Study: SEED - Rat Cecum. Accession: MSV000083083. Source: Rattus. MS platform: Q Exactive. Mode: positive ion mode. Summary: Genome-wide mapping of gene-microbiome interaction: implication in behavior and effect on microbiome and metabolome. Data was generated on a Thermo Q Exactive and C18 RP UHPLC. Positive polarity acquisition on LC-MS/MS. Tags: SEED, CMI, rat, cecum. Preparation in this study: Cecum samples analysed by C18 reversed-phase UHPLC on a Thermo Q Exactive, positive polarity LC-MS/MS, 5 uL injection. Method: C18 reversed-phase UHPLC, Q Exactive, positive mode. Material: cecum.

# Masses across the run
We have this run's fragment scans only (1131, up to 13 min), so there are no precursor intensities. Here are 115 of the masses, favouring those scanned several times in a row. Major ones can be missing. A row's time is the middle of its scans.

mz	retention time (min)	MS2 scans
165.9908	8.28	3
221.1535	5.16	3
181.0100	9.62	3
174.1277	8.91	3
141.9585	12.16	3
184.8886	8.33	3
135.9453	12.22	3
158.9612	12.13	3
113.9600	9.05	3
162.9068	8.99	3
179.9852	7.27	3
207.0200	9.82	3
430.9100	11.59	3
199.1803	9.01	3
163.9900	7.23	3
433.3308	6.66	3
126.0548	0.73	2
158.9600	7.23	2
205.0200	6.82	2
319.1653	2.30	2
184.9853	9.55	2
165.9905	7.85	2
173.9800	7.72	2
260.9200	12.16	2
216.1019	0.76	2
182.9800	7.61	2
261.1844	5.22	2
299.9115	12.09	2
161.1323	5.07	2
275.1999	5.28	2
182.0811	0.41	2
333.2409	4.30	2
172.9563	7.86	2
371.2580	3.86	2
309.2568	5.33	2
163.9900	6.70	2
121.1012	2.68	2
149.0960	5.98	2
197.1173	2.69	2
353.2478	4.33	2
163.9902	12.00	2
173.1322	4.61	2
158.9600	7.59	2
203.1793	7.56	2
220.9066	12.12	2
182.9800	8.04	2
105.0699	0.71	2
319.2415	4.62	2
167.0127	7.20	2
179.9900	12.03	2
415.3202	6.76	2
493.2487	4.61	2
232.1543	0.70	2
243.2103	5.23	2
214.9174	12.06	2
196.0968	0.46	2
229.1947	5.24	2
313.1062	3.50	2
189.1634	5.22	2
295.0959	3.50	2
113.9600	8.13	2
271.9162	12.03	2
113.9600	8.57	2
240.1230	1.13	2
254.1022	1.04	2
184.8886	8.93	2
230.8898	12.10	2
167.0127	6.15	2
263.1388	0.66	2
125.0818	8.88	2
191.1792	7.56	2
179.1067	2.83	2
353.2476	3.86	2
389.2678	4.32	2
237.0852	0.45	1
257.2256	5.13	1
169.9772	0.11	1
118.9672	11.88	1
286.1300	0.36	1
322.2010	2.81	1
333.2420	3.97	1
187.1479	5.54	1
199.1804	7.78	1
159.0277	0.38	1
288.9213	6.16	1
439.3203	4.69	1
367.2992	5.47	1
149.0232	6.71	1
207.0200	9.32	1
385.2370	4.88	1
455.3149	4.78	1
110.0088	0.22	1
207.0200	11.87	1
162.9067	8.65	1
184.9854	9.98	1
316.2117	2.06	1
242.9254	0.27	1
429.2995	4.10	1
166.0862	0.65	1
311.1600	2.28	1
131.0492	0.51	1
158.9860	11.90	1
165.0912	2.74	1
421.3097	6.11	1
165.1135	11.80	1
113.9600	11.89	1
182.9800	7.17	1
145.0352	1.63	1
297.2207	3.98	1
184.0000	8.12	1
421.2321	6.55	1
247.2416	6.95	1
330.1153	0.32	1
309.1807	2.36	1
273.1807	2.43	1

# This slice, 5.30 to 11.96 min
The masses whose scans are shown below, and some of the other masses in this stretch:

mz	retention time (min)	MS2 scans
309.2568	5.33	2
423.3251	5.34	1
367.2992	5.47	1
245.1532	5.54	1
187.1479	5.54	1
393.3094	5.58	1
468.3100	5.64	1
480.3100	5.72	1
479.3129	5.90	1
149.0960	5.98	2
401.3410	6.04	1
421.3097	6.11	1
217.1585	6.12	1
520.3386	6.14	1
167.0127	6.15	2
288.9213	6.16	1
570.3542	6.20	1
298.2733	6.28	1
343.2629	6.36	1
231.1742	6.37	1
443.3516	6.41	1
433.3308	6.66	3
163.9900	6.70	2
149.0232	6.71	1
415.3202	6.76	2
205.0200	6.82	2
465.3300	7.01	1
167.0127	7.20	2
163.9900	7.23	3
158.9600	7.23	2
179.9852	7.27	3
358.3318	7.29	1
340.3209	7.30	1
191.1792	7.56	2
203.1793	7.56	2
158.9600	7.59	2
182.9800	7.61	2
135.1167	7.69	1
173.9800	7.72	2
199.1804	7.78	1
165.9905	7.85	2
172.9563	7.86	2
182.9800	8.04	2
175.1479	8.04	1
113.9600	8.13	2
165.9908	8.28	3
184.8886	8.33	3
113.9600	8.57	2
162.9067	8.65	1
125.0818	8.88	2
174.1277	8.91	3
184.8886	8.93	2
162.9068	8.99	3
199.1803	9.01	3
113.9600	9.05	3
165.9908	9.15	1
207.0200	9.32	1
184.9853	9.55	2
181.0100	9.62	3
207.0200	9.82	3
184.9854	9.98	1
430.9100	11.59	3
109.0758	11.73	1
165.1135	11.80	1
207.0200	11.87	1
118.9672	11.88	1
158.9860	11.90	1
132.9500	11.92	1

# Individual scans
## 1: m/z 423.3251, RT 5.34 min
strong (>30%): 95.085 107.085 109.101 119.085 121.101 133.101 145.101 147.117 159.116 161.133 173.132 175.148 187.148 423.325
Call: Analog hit: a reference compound | CC(=CCCC(C)C1CCC2(C)C3=CCC4C(C)(C)C(=O)CCC4(C)C3CCC12C)C(=O)O | [M+H-H2O]+ | delta -14.0157 | -CH2. Ion formula C29H43O2+. Treat the relationship as a lead only.
Peaks: 95.085 C7H11+ | 107.085 C8H11+ | 109.101 C8H13+ | 119.085 C9H11+ | 121.101 C9H13+ | 133.101 C10H13+ | 145.101 C11H13+ | 147.117 C11H15+ | 159.116 C12H15+ | 161.133 C12H17+ | 173.132 C13H17+ | 175.148 C13H19+ | 187.148 C14H19+ | 423.325 precursor

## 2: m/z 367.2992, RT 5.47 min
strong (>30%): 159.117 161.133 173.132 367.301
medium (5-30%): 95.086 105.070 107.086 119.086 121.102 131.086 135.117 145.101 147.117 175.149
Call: The ion is C26H39O+.
Peaks: 95.086 C7H11+ | 105.070 C8H9+ | 107.086 C8H11+ | 119.086 C9H11+ | 121.102 C9H13+ | 131.086 C10H11+ | 135.117 C10H15+ | 145.101 C11H13+ | 147.117 C11H15+ | 159.117 C12H15+ | 161.133 C12H17+ | 173.132 C13H17+ loss of C13H22O | 175.149 C13H19+ loss of C13H20O | 367.301 precursor

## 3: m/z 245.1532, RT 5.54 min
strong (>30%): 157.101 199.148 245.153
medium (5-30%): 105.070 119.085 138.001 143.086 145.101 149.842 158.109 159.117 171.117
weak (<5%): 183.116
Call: The ion is C16H21O2+.
Peaks: 105.070 C8H9+ loss of C8H12O2 | 119.085 C9H11+ loss of C7H10O2 | 143.086 C11H11+ loss of C5H10O2 | 145.101 C11H13+ loss of C5H8O2 | 157.101 C12H13+ loss of C4H8O2 | 158.109 C12H14+• | 159.117 C12H15+ loss of C4H6O2 | 171.117 C13H15+ loss of C3H6O2 | 183.116 C14H15+ loss of C2H6O2 | 199.148 C15H19+ loss of CH2O2 | 245.153 precursor

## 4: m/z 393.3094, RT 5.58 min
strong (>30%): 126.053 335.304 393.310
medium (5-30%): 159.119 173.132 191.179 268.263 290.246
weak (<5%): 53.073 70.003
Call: Likely Myristamidopropyl betaine, CCCCCCCCCCCCCC(=O)NCCC[N+](C)(C)CC(=O)[O-] or a close isomer (C21H42N2O3, [M+Na]+). Class: Carboxylic acids and derivatives.
Peaks: 126.053 C4H9NNaO2+ | 173.132 C13H17+ | 191.179 C14H23+ | 268.263 C17H34NO+ loss of C4H8NNaO2 | 290.246 C17H33NNaO+ loss of C4H9NO2 | 393.310 precursor

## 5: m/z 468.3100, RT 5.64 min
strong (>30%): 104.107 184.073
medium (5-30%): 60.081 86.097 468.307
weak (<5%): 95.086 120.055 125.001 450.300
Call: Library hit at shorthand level: LPC 14:0 | C22H47NO7P | [M]+.
Peaks: 60.081 C3H10N+ | 86.097 C5H12N+ | 104.107 C5H14NO+ | 125.001 C2H6O4P+ | 184.073 C5H15NO4P+ | 468.307 precursor

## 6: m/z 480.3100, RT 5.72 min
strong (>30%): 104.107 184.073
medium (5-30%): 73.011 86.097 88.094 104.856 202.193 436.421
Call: lysophosphatidylcholine; LPC 15:1; C23H46NO7P; [M+H]+.
Peaks: 86.097 C5H12N+ | 104.107 C5H14NO+ | 184.073 C5H15NO4P+

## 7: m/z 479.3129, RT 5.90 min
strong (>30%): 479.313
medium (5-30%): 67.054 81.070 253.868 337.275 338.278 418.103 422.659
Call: By mass alone: 81.070 C6H9+, 67.054 C5H7+. Formula: undetermined. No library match.

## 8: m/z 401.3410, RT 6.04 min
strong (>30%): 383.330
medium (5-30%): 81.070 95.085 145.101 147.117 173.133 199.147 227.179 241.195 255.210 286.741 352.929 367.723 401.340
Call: The ion is C27H45O2+.
Peaks: 81.070 C6H9+ | 95.085 C7H11+ | 145.101 C11H13+ | 147.117 C11H15+ | 173.133 C13H17+ | 199.147 C15H19+ | 227.179 C17H23+ loss of C10H22O2 | 241.195 C18H25+ loss of C9H20O2 | 255.210 C19H27+ loss of C8H18O2 | 383.330 C27H43O+ loss of H2O | 401.340 precursor

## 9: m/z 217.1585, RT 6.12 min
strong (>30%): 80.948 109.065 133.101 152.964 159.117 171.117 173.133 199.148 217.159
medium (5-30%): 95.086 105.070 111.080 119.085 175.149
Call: The ion is C15H21O+.
Peaks: 95.086 C7H11+ loss of C8H10O | 105.070 C8H9+ loss of C7H12O | 109.065 C7H9O+ loss of C8H12 | 111.080 C7H11O+ loss of C8H10 | 119.085 C9H11+ loss of C6H10O | 133.101 C10H13+ loss of C5H8O | 159.117 C12H15+ loss of C3H6O | 171.117 C13H15+ loss of C2H6O | 173.133 C13H17+ loss of C2H4O | 175.149 C13H19+ loss of C2H2O | 199.148 C15H19+ loss of H2O | 217.159 precursor

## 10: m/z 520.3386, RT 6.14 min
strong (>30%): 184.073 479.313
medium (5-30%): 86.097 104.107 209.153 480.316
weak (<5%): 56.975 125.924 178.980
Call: The ion is C26H51NO7P+.
Peaks: 86.097 C5H12N+ | 104.107 C5H14NO+ | 184.073 C5H15NO4P+ | 209.153 C13H21O2+ | 479.313 C24H48O7P+ loss of C2H3N

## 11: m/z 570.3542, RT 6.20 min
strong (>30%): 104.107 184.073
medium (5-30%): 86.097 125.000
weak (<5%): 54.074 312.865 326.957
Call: lysophosphatidylcholine; LPC 22:5; C30H52NO7P; [M+H]+.
Peaks: 86.097 C5H12N+ | 104.107 C5H14NO+ | 125.000 C2H6O4P+ | 184.073 C5H15NO4P+

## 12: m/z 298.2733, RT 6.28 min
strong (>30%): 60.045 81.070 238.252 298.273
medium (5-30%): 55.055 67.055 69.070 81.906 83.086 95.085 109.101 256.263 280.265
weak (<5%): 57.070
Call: The ion is C18H36NO2+.
Peaks: 55.055 C4H7+ | 57.070 C4H9+ | 60.045 C2H6NO+ | 67.055 C5H7+ | 69.070 C5H9+ | 81.070 C6H9+ | 83.086 C6H11+ | 95.085 C7H11+ | 109.101 C8H13+ loss of C10H23NO2 | 238.252 C16H32N+ loss of C2H4O2 | 256.263 C16H34NO+ loss of C2H2O | 298.273 precursor

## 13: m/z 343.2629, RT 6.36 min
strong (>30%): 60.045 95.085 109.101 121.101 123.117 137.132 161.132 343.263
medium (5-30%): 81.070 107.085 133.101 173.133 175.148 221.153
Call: The ion is C23H35O2+.
Peaks: 81.070 C6H9+ | 95.085 C7H11+ | 107.085 C8H11+ | 109.101 C8H13+ | 121.101 C9H13+ | 123.117 C9H15+ | 133.101 C10H13+ | 137.132 C10H17+ | 161.132 C12H17+ loss of C11H18O2 | 173.133 C13H17+ loss of C10H18O2 | 175.148 C13H19+ loss of C10H16O2 | 221.153 C14H21O2+ loss of C9H14 | 343.263 precursor

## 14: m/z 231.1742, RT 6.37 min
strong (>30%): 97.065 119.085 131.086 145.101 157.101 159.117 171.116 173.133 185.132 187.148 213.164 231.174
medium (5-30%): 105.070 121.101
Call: The ion is C16H23O+.
Peaks: 97.065 C6H9O+ loss of C10H14 | 105.070 C8H9+ loss of C8H14O | 119.085 C9H11+ loss of C7H12O | 121.101 C9H13+ loss of C7H10O | 131.086 C10H11+ loss of C6H12O | 145.101 C11H13+ loss of C5H10O | 157.101 C12H13+ loss of C4H10O | 159.117 C12H15+ loss of C4H8O | 171.116 C13H15+ loss of C3H8O | 173.133 C13H17+ loss of C3H6O | 185.132 C14H17+ loss of C2H6O | 187.148 C14H19+ loss of C2H4O | 213.164 C16H21+ loss of H2O | 231.174 precursor

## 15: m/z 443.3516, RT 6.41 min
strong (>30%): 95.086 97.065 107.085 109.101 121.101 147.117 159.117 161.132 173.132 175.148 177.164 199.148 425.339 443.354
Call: C29H47O3+; most likely C29H46O3 as [M+H]+. No structure assigned.
Peaks: 95.086 C7H11+ | 97.065 C6H9O+ | 107.085 C8H11+ | 109.101 C8H13+ | 121.101 C9H13+ | 147.117 C11H15+ | 159.117 C12H15+ | 161.132 C12H17+ | 173.132 C13H17+ | 175.148 C13H19+ | 177.164 C13H21+ | 199.148 C15H19+ | 443.354 precursor

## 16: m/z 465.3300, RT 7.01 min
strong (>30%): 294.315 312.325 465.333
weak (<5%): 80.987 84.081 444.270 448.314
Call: By mass alone: 84.081 C5H10N+. Tentative formulas, best first: C26H45N2O5+, score 0.21. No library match.

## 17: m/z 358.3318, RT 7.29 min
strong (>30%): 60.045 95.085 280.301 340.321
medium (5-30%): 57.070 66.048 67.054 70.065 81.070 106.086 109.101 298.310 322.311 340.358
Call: [M+H]+ of Cer 21:0;O2, C21H43NO3.
Peaks: 57.070 C4H9+ | 60.045 C2H6NO+ | 67.054 C5H7+ | 70.065 C4H8N+ | 81.070 C6H9+ | 95.085 C7H11+ | 106.086 C4H12NO2+ | 109.101 C8H13+ | 280.301 C19H38N+ loss of C2H6O3 | 298.310 C19H40NO+ loss of C2H4O2 | 322.311 C21H40NO+ loss of 2 H2O | 340.321 C21H42NO2+ loss of H2O

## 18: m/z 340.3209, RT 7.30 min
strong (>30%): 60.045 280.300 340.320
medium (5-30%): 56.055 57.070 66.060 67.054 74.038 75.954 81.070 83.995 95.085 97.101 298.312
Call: Elutes with scan 17, and the two masses fit one molecule, C21H43NO3, as [M+H]+ there and [M+H-H2O]+ here. That would make the ion C21H42NO2+.
Peaks: 57.070 C4H9+ | 60.045 C2H6NO+ | 67.054 C5H7+ | 81.070 C6H9+ | 95.085 C7H11+ | 97.101 C7H13+ | 280.300 C19H38N+ loss of C2H4O2 | 340.320 precursor

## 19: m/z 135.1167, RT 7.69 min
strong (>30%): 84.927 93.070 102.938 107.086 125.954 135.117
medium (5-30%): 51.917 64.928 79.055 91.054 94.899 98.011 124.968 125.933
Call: The ion is C10H15+.

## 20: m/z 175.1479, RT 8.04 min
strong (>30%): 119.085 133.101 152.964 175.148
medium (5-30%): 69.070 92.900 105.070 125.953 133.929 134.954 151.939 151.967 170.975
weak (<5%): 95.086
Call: Best ion formula, uncertain: C13H19+. This scan alone may not settle the call.

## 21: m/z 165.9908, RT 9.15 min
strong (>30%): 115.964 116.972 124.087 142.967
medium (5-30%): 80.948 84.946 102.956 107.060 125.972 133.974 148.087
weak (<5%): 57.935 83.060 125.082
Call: Reads as inorganic or metal-containing ion.

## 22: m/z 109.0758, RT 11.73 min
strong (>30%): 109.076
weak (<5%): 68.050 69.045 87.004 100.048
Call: The ion is C6H9N2+.
Peaks: 68.050 C4H6N+ loss of C2H3N | 69.045 C3H5N2+ loss of C3H4 | 109.076 precursor

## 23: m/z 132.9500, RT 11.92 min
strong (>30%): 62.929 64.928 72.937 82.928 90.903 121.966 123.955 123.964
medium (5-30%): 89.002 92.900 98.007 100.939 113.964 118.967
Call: Reads as inorganic or metal-containing ion.

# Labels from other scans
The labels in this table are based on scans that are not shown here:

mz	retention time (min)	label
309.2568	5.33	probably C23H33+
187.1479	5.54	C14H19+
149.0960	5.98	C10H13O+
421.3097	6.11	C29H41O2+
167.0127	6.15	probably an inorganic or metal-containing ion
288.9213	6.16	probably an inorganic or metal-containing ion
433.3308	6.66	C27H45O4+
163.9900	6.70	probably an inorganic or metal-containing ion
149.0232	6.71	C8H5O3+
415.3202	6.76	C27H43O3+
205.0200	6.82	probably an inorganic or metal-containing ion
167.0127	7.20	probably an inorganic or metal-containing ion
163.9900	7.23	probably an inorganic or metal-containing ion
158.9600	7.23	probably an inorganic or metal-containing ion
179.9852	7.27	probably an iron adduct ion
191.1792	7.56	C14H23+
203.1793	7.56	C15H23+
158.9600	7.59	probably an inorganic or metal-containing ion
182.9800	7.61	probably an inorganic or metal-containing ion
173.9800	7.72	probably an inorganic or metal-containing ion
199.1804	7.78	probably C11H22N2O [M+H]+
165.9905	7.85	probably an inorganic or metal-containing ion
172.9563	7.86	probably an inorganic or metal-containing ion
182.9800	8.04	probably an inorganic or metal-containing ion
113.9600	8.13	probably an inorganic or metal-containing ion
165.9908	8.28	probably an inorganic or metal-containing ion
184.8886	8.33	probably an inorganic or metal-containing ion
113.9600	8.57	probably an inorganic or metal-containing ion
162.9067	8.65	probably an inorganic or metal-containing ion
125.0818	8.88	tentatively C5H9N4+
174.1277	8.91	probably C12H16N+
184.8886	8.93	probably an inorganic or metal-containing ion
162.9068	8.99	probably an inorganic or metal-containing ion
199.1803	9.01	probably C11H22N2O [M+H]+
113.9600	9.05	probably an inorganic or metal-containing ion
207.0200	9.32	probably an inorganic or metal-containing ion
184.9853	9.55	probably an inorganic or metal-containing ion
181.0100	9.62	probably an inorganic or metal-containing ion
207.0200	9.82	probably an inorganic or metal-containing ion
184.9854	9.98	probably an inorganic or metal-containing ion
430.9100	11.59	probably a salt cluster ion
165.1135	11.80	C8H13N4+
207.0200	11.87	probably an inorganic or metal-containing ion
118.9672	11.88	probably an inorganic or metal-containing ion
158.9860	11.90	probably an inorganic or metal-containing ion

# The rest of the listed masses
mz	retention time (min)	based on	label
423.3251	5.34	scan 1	C29H43O2+
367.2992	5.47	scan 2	C26H39O+
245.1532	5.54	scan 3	C16H21O2+
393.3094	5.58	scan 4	likely Myristamidopropyl betaine or an isomer, C21H42N2O3 [M+Na]+, usually a lab contaminant
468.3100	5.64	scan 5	putatively LPC 14:0, C22H47NO7P [M]+
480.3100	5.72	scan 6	LPC 15:1, C23H46NO7P [M+H]+
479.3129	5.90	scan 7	unknown
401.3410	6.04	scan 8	C27H45O2+
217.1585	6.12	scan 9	C15H21O+
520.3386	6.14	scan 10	C26H51NO7P+
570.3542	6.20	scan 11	LPC 22:5, C30H52NO7P [M+H]+
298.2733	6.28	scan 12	C18H36NO2+
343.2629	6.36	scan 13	C23H35O2+
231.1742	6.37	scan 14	C16H23O+
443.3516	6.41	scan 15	probably C29H46O3 [M+H]+
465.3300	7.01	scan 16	unknown
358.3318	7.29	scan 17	Cer 21:0;O2, C21H43NO3 [M+H]+
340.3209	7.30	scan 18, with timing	probably [M+H-H2O]+ of the molecule that gives 358.3318 (Cer 21:0;O2)
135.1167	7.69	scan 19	probably C10H15+
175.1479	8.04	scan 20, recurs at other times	tentatively C13H19+ (perhaps background, or a peak's tail)
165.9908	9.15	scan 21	probably an inorganic or metal-containing ion
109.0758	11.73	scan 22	C6H9N2+
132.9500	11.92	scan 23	probably an inorganic or metal-containing ion

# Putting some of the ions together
- At 7.29 min, 2 masses probably come from one molecule, Cer 21:0;O2 (C21H43NO3): 358.3318 [M+H]+ and 340.3209 [M+H-H2O]+.